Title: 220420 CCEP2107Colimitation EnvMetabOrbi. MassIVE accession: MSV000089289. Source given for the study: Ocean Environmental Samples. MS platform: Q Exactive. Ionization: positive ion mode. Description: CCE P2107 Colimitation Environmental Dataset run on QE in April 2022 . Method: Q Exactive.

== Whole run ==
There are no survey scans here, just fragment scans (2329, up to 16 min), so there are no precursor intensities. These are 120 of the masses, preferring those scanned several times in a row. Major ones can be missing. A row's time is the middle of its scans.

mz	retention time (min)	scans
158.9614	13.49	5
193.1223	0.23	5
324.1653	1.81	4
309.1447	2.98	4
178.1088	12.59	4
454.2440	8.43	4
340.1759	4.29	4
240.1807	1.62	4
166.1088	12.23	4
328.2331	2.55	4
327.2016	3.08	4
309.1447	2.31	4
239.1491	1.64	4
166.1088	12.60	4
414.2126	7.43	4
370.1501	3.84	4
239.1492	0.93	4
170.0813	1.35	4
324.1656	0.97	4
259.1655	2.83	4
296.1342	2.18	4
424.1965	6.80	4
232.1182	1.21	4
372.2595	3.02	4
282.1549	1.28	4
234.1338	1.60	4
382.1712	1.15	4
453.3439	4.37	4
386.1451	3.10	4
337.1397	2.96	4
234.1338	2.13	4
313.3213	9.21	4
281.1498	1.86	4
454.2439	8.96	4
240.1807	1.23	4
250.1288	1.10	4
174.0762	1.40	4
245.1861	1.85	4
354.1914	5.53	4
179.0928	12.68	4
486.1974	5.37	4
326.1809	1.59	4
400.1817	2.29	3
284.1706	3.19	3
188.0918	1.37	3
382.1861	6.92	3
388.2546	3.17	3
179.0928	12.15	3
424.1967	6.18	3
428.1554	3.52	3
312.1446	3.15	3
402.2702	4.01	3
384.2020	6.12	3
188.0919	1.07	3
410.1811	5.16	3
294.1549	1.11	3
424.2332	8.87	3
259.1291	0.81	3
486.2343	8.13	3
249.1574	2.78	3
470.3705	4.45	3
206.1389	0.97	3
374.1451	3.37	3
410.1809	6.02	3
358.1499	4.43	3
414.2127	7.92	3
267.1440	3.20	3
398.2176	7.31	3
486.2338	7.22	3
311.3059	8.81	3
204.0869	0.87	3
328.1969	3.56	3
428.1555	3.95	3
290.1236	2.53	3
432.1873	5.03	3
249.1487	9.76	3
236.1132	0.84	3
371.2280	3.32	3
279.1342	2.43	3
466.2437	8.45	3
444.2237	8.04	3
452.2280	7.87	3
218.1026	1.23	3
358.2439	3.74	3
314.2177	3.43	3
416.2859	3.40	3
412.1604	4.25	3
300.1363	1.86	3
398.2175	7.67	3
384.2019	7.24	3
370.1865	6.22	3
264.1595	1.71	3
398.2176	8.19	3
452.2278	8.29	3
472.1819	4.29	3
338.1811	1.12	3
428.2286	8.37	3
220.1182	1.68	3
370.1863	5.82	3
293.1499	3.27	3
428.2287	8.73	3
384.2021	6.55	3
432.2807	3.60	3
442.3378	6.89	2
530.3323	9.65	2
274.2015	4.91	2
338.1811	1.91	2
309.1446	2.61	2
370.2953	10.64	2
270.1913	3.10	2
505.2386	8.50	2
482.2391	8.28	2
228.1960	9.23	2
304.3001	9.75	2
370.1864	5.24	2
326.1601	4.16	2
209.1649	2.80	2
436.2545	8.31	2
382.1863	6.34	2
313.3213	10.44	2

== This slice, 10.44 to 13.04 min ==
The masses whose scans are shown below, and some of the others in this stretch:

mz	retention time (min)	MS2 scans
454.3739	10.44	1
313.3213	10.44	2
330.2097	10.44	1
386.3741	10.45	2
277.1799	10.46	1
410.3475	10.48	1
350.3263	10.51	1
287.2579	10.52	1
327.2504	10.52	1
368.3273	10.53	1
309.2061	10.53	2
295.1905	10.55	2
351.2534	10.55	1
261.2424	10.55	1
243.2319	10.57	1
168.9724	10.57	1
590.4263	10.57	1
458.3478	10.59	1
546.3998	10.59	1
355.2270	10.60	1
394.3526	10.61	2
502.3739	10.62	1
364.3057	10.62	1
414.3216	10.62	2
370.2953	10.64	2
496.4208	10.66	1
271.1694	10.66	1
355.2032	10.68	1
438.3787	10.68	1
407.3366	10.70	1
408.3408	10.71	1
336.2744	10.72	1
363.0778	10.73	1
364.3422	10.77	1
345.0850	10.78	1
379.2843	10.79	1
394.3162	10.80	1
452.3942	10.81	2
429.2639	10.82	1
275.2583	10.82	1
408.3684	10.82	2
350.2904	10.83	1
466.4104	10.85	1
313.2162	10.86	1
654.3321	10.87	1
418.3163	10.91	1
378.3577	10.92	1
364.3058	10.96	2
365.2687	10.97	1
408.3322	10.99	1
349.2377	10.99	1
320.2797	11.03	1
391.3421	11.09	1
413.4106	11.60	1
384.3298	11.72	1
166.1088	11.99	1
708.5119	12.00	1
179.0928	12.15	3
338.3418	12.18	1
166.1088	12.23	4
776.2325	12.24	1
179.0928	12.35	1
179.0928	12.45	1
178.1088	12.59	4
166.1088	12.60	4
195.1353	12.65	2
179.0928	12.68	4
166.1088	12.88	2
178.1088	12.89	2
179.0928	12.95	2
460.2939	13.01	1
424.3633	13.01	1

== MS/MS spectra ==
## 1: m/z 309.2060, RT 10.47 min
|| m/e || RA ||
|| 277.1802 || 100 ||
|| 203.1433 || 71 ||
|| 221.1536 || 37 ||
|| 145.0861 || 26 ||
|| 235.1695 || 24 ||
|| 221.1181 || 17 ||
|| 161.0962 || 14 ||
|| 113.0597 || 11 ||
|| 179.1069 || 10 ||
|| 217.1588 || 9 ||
The ion is C18H29O4+.
Annotated peaks:
- 113.0597 = C6H9O2+
- 145.0861 = C7H13O3+
- 161.0962 = C11H13O+
- 179.1069 = C11H15O2+
- 203.1433 = C14H19O+
- 217.1588 = C15H21O+ (loss of C3H8O3)
- 221.1181 = C13H17O3+ (loss of C5H12O)
- 221.1536 = C14H21O2+ (loss of C4H8O2)
- 235.1695 = C15H23O2+ (loss of C3H6O2)
- 277.1802 = C17H25O3+ (loss of CH4O)

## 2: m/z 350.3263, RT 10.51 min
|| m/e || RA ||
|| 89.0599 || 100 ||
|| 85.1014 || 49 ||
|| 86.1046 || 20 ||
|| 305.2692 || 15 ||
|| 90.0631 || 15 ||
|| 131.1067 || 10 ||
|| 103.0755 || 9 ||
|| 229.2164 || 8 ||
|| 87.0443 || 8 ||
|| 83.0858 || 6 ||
C19H44NO4+; most likely C19H40O4 as [M+NH4]+. No structure assigned.
Annotated peaks:
- 83.0858 = C6H11+
- 85.1014 = C6H13+
- 87.0443 = C4H7O2+
- 103.0755 = C5H11O2+
- 131.1067 = C7H15O2+
- 305.2692 = C17H37O4+ (loss of C2H7N)

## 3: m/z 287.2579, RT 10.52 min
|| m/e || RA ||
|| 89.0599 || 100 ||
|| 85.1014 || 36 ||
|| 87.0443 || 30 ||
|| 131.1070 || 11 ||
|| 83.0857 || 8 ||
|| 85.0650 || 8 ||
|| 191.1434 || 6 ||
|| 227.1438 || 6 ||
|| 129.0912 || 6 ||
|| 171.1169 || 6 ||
C17H35O3+; most likely C17H34O3 as [M+H]+. No structure assigned.
Annotated peaks:
- 83.0857 = C6H11+
- 85.0650 = C5H9O+
- 85.1014 = C6H13+
- 87.0443 = C4H7O2+
- 129.0912 = C7H13O2+
- 131.1070 = C7H15O2+
Candidates for C17H34O3 [M+H]+, with the chance of each:
- 0.44 1-[2-(2-prop-2-enoxyethoxy)ethoxy]decane, C=CCOCCOCCOCCCCCCCCCC
- 0.56 not listed

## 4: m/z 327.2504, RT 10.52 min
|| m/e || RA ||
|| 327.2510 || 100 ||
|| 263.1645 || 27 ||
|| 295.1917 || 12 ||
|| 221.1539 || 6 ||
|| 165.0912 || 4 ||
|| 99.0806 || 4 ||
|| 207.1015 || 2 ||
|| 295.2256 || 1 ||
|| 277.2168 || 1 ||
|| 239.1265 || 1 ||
Fragments with one fitting formula: 99.0806 C6H11O+.

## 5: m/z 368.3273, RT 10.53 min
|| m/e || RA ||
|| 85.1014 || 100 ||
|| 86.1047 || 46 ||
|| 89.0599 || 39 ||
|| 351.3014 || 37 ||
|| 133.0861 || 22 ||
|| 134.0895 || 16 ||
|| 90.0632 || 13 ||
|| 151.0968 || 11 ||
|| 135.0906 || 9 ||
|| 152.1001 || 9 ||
Neutral losses: NH3 to 351.3014. Fragments with one fitting formula: 151.0968 C6H15O4+, 133.0861 C6H13O3+, 89.0599 C4H9O2+, 85.1014 C6H13+. Commonly read as 133.0861 (polyethylene glycol unit), 89.0599 (polyethylene glycol unit), though other structures fit.

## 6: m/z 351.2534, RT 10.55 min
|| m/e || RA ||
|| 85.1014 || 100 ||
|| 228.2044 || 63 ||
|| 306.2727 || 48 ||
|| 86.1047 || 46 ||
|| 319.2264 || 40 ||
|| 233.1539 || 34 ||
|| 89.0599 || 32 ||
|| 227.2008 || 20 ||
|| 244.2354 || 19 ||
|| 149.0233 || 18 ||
C21H35O4+; most likely C21H34O4 as [M+H]+. No structure assigned.
Annotated peaks:
- 85.1014 = C6H13+
- 149.0233 = C8H5O3+
- 227.2008 = C14H27O2+
- 233.1539 = C15H21O2+
- 319.2264 = C20H31O3+ (loss of CH4O)

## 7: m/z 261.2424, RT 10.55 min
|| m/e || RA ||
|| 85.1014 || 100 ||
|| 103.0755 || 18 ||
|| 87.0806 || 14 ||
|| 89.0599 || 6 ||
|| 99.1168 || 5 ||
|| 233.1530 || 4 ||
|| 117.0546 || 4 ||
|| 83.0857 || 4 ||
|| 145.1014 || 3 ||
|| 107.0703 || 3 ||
C15H33O3+; most likely C15H32O3 as [M+H]+. No structure assigned.
Annotated peaks:
- 85.1014 = C6H13+
- 87.0806 = C5H11O+
- 99.1168 = C7H15+
- 103.0755 = C5H11O2+
Candidates for C15H32O3 [M+H]+, with the chance of each:
- 0.12 CCCCCCCCCCOCCOCC(C)O (in silico)
- 0.88 not listed

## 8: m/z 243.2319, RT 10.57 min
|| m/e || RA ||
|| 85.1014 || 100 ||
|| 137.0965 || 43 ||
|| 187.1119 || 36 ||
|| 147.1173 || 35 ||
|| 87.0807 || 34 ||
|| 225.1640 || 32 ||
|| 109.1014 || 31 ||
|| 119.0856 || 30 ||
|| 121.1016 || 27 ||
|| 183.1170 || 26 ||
C15H31O2+; most likely C15H30O2 as [M+H]+. No structure assigned.

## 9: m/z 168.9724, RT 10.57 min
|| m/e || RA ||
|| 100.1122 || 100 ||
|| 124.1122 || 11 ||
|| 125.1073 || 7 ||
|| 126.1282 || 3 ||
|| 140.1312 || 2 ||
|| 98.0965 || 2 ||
No annotation.

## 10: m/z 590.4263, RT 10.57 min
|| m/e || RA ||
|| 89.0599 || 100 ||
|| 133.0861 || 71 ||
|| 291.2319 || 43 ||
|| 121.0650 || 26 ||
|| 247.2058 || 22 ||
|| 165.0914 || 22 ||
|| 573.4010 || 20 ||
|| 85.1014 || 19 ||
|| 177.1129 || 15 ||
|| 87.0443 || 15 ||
[M+NH4]+ of C31H56O9; a weak lead is CCCCCCCCCc1ccc(OCCOCCOCCOCCOCCOCCOCCOCCO)cc1 or something close to it. Class: Phenol ethers.
Annotated peaks:
- 85.1014 = C6H13+
- 87.0443 = C4H7O2+
- 121.0650 = C8H9O+
- 165.0914 = C10H13O2+
- 247.2058 = C17H27O+
- 291.2319 = C19H31O2+
- 573.4010 = C31H57O9+ (loss of NH3)
Candidates for C31H56O9 [M+NH4]+, with the chance of each:
- 0.30 CCCCCCCCCc1ccc(OCCOCCOCCOCCOCCOCCOCCOCCO)cc1
- 0.20 CCCCCCC(C)(C)c1ccc(OCCOCCOCCOCCOCCOCCOCCOCCO)cc1
- 0.50 not listed

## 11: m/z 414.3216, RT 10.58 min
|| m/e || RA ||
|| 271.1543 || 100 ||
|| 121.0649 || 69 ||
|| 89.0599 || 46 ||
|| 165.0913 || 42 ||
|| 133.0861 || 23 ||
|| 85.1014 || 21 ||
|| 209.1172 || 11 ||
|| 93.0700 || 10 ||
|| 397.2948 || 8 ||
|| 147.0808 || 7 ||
C23H44NO5+; most likely C23H40O5 as [M+NH4]+. No structure assigned.
Annotated peaks:
- 85.1014 = C6H13+
- 93.0700 = C7H9+
- 121.0649 = C8H9O+
- 147.0808 = C10H11O+
- 165.0913 = C10H13O2+
- 209.1172 = C12H17O3+
- 271.1543 = C14H23O5+
- 397.2948 = C23H41O5+ (loss of NH3)

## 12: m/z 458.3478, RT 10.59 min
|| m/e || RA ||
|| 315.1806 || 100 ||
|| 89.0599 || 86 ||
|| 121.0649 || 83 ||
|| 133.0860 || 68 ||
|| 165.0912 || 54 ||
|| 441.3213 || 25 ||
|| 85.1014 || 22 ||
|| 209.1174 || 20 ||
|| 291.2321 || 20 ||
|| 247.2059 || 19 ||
C25H48NO6+; most likely C25H44O6 as [M+NH4]+. No structure assigned. Class: Benzene and substituted derivatives.
Annotated peaks:
- 85.1014 = C6H13+
- 121.0649 = C8H9O+
- 165.0912 = C10H13O2+
- 209.1174 = C12H17O3+
- 247.2059 = C17H27O+
- 315.1806 = C16H27O6+
- 441.3213 = C25H45O6+ (loss of NH3)
Candidates for C25H44O6 [M+NH4]+, with the chance of each:
- 0.28 CCCCCCC(C)(C)c1ccc(OCCOCCOCCOCCOCCO)cc1
- 0.14 CCCCCCCCCc1ccc(OCCOCCOCCOCCOCCO)cc1
- 0.58 not listed

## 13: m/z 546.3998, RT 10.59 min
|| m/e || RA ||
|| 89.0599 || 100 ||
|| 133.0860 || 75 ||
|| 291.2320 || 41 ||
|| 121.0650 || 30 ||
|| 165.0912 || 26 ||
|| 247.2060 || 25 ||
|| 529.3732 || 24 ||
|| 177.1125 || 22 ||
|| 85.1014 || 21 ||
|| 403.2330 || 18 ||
[M+NH4]+ of C29H52O8; a weak lead is CCCCCCCCCc1ccc(OCCOCCOCCOCCOCCOCCOCCO)cc1 or something close to it. Class: Benzene and substituted derivatives.
Annotated peaks:
- 85.1014 = C6H13+
- 121.0650 = C8H9O+
- 165.0912 = C10H13O2+
- 247.2060 = C17H27O+
- 291.2320 = C19H31O2+
- 403.2330 = C20H35O8+
- 529.3732 = C29H53O8+ (loss of NH3)
Candidates for C29H52O8 [M+NH4]+, with the chance of each:
- 0.22 CCCCCCCCCc1ccc(OCCOCCOCCOCCOCCOCCOCCO)cc1
- 0.18 CCCCCCC(C)(C)c1ccc(OCCOCCOCCOCCOCCOCCOCCO)cc1
- 0.60 not listed

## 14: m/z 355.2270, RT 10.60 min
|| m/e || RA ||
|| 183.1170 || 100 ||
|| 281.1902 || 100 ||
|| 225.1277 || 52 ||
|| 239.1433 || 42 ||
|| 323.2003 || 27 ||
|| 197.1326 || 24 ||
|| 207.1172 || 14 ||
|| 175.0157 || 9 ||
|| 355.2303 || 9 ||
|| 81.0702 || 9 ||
The ion is C23H31O3+.
Annotated peaks:
- 81.0702 = C6H9+
- 183.1170 = C14H15+
- 197.1326 = C15H17+
- 207.1172 = C16H15+
- 225.1277 = C16H17O+
- 239.1433 = C17H19O+
- 281.1902 = C20H25O+ (loss of C3H6O2)
- 323.2003 = C22H27O2+ (loss of CH4O)
- 355.2303 = C23H31O3+ precursor

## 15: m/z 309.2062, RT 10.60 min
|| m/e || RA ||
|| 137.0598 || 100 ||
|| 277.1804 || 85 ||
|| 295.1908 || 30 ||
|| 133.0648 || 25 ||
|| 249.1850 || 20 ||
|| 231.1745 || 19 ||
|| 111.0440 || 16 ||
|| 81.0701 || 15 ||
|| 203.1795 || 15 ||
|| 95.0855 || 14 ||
C18H29O4+; most likely C18H28O4 as [M+H]+. No structure assigned.
Annotated peaks:
- 81.0701 = C6H9+
- 95.0855 = C7H11+
- 111.0440 = C6H7O2+
- 133.0648 = C9H9O+
- 137.0598 = C8H9O2+
- 203.1795 = C15H23+
- 231.1745 = C16H23O+ (loss of C2H6O3)
- 249.1850 = C16H25O2+ (loss of C2H4O2)
- 277.1804 = C17H25O3+ (loss of CH4O)
- 295.1908 = C17H27O4+ (loss of CH2)

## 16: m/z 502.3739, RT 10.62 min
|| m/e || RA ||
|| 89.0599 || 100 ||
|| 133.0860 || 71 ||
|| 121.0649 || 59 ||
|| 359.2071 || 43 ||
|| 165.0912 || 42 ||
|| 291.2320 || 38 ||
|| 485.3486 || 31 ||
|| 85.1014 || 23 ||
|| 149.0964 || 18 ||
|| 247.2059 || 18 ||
C27H52NO7+; most likely C27H48O7 as [M+NH4]+. No structure assigned. Class: Benzene and substituted derivatives.
Annotated peaks:
- 85.1014 = C6H13+
- 121.0649 = C8H9O+
- 149.0964 = C10H13O+
- 165.0912 = C10H13O2+
- 247.2059 = C17H27O+
- 359.2071 = C18H31O7+
- 485.3486 = C27H49O7+ (loss of NH3)
Candidates for C27H48O7 [M+NH4]+, with the chance of each:
- 0.21 CCCCCCC(C)(C)c1ccc(OCCOCCOCCOCCOCCOCCO)cc1
- 0.14 CCCCCCCCCc1ccc(OCCOCCOCCOCCOCCOCCO)cc1
- 0.65 not listed

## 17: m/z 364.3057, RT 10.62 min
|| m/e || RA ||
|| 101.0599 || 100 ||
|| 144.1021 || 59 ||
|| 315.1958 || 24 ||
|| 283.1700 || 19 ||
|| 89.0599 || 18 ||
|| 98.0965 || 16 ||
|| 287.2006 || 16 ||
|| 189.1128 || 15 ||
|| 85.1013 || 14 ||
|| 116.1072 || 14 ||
The ion is C19H42NO5+. A better scan would help confirm this.
Annotated peaks:
- 85.1013 = C6H13+
- 101.0599 = C5H9O2+
- 189.1128 = C9H17O4+

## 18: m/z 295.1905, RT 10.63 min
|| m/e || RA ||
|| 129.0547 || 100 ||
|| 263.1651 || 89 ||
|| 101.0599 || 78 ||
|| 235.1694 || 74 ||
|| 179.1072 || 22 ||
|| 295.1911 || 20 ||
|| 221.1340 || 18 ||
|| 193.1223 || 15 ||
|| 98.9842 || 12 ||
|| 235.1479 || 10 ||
C17H27O4+; most likely C17H26O4 as [M+H]+. No structure assigned.
Annotated peaks:
- 101.0599 = C5H9O2+
- 129.0547 = C6H9O3+
- 179.1072 = C11H15O2+
- 193.1223 = C12H17O2+
- 235.1694 = C15H23O2+ (loss of C2H4O2)
- 263.1651 = C16H23O3+ (loss of CH4O)
- 295.1911 = C17H27O4+ precursor

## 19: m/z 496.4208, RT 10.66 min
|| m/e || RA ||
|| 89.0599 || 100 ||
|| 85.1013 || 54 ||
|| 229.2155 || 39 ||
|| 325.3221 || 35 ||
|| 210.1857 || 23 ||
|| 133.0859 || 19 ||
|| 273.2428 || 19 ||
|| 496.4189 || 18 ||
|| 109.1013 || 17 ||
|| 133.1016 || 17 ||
The ion is C26H58NO7+. Class: Organooxygen compounds. A better scan would help confirm this.
Annotated peaks:
- 85.1013 = C6H13+
- 109.1013 = C8H13+
- 133.1016 = C10H13+
- 210.1857 = C13H24NO+
- 496.4189 = C26H58NO7+ precursor

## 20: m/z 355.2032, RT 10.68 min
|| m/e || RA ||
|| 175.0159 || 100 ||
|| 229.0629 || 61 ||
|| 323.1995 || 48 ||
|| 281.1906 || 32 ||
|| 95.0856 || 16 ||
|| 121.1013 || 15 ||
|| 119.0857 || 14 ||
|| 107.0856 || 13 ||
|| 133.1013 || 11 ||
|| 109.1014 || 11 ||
Likely calcium adduct ion: CaC17H33NO4+.

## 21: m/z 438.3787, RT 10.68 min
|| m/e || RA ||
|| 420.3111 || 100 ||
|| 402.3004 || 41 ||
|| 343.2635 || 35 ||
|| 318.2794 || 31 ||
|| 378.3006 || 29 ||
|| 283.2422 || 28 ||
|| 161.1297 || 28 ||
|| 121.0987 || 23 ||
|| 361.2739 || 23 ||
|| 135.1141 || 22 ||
Best ion formula, uncertain: C23H52NO6+. A better scan would help confirm this. Some main peaks are unassigned, so the spectrum may be mixed.

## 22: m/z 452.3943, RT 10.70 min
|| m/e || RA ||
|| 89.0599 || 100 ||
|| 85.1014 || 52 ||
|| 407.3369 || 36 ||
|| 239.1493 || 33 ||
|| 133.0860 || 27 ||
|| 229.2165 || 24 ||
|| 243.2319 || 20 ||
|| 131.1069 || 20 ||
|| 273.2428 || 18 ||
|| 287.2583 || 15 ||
C24H54NO6+; most likely C24H50O6 as [M+NH4]+. No structure assigned.
Annotated peaks:
- 85.1014 = C6H13+
- 131.1069 = C7H15O2+
- 229.2165 = C14H29O2+
- 239.1493 = C10H23O6+
- 243.2319 = C15H31O2+
- 407.3369 = C22H47O6+ (loss of C2H7N)

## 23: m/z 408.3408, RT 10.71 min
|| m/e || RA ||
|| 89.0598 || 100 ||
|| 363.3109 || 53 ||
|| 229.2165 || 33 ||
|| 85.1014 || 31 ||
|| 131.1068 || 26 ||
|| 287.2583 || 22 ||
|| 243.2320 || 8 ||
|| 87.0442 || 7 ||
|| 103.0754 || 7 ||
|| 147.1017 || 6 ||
Best ion formula, uncertain: C22H47O6+. The selected precursor is its M+1 isotope peak.

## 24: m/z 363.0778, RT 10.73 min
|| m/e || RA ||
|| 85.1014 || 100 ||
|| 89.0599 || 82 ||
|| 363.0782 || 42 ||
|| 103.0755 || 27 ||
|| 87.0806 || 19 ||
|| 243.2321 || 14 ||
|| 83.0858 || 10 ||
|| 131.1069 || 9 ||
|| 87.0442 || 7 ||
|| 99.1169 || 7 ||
Candidate ion formulas, none certain: C10H19O14+ 0.25. Fragments with one fitting formula: 131.1069 C7H15O2+, 103.0755 C5H11O2+, 99.1169 C7H15+, 89.0599 C4H9O2+, 87.0806 C5H11O+, 87.0442 C4H7O2+, 85.1014 C6H13+, 83.0858 C6H11+. Commonly read as 89.0599 (polyethylene glycol unit), though other structures fit.

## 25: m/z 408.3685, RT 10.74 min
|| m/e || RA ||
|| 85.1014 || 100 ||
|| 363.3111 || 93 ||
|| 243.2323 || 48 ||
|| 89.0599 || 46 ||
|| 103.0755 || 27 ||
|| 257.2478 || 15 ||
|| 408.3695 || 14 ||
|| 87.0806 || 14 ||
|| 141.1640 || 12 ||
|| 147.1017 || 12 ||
Best ion formula, uncertain: C22H50NO5+.
Annotated peaks:
- 85.1014 = C6H13+
- 87.0806 = C5H11O+
- 103.0755 = C5H11O2+
- 141.1640 = C10H21+
- 147.1017 = C7H15O3+
- 363.3111 = C20H43O5+ (loss of C2H7N)
- 408.3695 = C22H50NO5+ precursor
Candidates for C22H46O5 [M+NH4]+, with the chance of each:
- 0.09 1-[2-[2-[2-(2-ethoxyethoxy)ethoxy]ethoxy]ethoxy]dodecane, CCCCCCCCCCCCOCCOCCOCCOCCOCC
- 0.05 2-[2-[2-(2-tetradecoxyethoxy)ethoxy]ethoxy]ethanol, CCCCCCCCCCCCCCOCCOCCOCCOCCO
- 0.86 not listed

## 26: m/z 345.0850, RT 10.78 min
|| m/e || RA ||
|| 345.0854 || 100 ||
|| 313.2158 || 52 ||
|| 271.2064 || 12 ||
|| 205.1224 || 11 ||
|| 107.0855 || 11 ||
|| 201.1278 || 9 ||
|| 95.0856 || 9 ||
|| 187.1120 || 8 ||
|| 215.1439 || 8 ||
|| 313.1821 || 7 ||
Fragments with one fitting formula: 107.0855 C8H11+, 95.0856 C7H11+.

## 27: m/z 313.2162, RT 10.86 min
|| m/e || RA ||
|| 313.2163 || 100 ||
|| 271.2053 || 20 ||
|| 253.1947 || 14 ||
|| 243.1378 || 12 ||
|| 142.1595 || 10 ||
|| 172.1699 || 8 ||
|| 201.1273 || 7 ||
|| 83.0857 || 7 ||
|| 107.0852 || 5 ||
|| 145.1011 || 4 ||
C21H29O2+; most likely C21H28O2 as [M+H]+. No structure assigned.
Annotated peaks:
- 83.0857 = C6H11+
- 107.0852 = C8H11+
- 145.1011 = C11H13+
- 201.1273 = C14H17O+
- 243.1378 = C16H19O2+ (loss of C5H10)
- 253.1947 = C19H25+ (loss of C2H4O2)
- 271.2053 = C19H27O+ (loss of C2H2O)
- 313.2163 = C21H29O2+ precursor
Candidates for C21H28O2 [M+H]+, with the chance of each:
- 0.12 Demegestone, CC(=O)C1(C)CCC2C3CCC4=CC(=O)CCC4=C3CCC21C
- 0.88 not listed

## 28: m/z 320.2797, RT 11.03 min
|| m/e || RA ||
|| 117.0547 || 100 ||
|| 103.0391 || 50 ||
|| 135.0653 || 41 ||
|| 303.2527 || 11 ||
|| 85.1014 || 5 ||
[M+NH4]+ of C17H34O4; a weak lead is methyl 2-(2-dodecoxyethoxy)acetate, CCCCCCCCCCCCOCCOCC(=O)OC or something close to it.
Annotated peaks:
- 85.1014 = C6H13+
- 103.0391 = C4H7O3+
- 117.0547 = C5H9O3+
- 135.0653 = C5H11O4+
- 303.2527 = C17H35O4+ (loss of NH3)
Candidates for C17H34O4 [M+NH4]+, with the chance of each:
- 0.42 methyl 2-(2-dodecoxyethoxy)acetate, CCCCCCCCCCCCOCCOCC(=O)OC
- 0.58 not listed

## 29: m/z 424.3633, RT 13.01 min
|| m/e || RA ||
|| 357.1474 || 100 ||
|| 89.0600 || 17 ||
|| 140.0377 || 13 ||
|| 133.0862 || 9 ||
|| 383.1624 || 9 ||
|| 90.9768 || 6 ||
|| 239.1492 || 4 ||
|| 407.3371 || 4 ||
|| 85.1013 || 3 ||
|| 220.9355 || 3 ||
The ion is C22H50NO6+. Some main peaks are unassigned, so the spectrum may be mixed.

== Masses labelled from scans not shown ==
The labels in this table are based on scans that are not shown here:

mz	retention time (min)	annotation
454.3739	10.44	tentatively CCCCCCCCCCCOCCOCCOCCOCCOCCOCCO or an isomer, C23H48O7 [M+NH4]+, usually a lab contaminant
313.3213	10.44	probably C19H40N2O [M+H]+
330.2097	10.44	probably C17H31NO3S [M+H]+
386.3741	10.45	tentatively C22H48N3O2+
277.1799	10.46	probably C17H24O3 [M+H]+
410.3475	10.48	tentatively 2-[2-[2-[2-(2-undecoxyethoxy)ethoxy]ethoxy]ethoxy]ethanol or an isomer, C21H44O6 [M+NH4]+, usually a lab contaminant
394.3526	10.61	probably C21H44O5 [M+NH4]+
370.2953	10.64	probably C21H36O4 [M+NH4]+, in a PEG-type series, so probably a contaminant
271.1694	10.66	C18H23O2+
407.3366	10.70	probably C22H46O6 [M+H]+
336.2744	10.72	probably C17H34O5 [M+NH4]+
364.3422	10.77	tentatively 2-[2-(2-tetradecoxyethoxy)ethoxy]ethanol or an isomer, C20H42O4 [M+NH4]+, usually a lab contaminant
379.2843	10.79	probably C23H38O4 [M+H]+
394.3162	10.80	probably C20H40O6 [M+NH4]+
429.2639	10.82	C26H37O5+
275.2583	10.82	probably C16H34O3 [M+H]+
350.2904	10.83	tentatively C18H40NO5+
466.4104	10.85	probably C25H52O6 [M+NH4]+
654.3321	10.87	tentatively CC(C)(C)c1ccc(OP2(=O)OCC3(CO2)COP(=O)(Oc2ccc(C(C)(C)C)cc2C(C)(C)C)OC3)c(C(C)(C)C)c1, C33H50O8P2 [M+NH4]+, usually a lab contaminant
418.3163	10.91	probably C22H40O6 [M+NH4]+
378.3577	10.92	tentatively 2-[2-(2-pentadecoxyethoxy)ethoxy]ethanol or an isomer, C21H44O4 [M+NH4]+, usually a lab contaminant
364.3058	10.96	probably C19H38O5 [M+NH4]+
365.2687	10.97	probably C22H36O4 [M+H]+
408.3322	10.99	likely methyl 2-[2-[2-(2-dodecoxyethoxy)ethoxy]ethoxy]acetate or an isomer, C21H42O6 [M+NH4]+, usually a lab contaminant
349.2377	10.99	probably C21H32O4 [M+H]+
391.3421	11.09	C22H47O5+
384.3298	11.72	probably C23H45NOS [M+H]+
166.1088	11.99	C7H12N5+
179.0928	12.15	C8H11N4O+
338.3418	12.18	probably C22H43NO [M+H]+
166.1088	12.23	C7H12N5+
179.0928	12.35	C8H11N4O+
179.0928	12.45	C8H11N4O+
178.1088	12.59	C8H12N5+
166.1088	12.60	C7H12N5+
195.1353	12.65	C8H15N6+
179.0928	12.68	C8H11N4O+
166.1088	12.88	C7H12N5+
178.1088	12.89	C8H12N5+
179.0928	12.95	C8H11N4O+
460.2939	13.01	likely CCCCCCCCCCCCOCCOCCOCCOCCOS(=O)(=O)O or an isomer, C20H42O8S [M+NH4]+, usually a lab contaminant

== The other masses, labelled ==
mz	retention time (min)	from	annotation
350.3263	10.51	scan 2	probably C19H40O4 [M+NH4]+
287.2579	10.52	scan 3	probably C17H34O3 [M+H]+
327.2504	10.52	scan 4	unlabelled
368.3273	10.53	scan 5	unlabelled
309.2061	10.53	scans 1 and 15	probably C18H28O4 [M+H]+
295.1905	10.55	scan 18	probably C17H26O4 [M+H]+
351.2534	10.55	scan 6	probably C21H34O4 [M+H]+
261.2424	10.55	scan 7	probably C15H32O3 [M+H]+
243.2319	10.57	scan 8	probably C15H30O2 [M+H]+
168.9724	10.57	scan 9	unlabelled
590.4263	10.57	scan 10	tentatively CCCCCCCCCc1ccc(OCCOCCOCCOCCOCCOCCOCCOCCO)cc1 or an isomer, C31H56O9 [M+NH4]+, usually a lab contaminant
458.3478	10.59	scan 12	probably C25H44O6 [M+NH4]+, in a PEG-type series, so probably a contaminant
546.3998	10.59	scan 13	tentatively CCCCCCCCCc1ccc(OCCOCCOCCOCCOCCOCCOCCO)cc1 or an isomer, C29H52O8 [M+NH4]+, usually a lab contaminant
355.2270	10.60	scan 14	C23H31O3+
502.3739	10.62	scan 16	probably C27H48O7 [M+NH4]+, in a PEG-type series, so probably a contaminant
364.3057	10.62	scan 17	probably C19H42NO5+
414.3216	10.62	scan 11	probably C23H40O5 [M+NH4]+, in a PEG-type series, so probably a contaminant
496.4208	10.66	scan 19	probably C26H58NO7+
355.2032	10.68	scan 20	probably a calcium adduct ion
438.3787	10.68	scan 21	tentatively C23H52NO6+ (the spectrum may be mixed)
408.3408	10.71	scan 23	perhaps an isotope peak of C22H47O6+
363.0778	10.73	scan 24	unlabelled
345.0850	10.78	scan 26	unlabelled
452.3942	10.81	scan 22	probably C24H50O6 [M+NH4]+
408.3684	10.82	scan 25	tentatively C22H50NO5+
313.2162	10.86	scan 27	probably C21H28O2 [M+H]+
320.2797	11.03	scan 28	tentatively methyl 2-(2-dodecoxyethoxy)acetate or an isomer, C17H34O4 [M+NH4]+, usually a lab contaminant
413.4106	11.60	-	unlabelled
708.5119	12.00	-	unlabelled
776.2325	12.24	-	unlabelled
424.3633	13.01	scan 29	probably C22H50NO6+ (the spectrum may be mixed)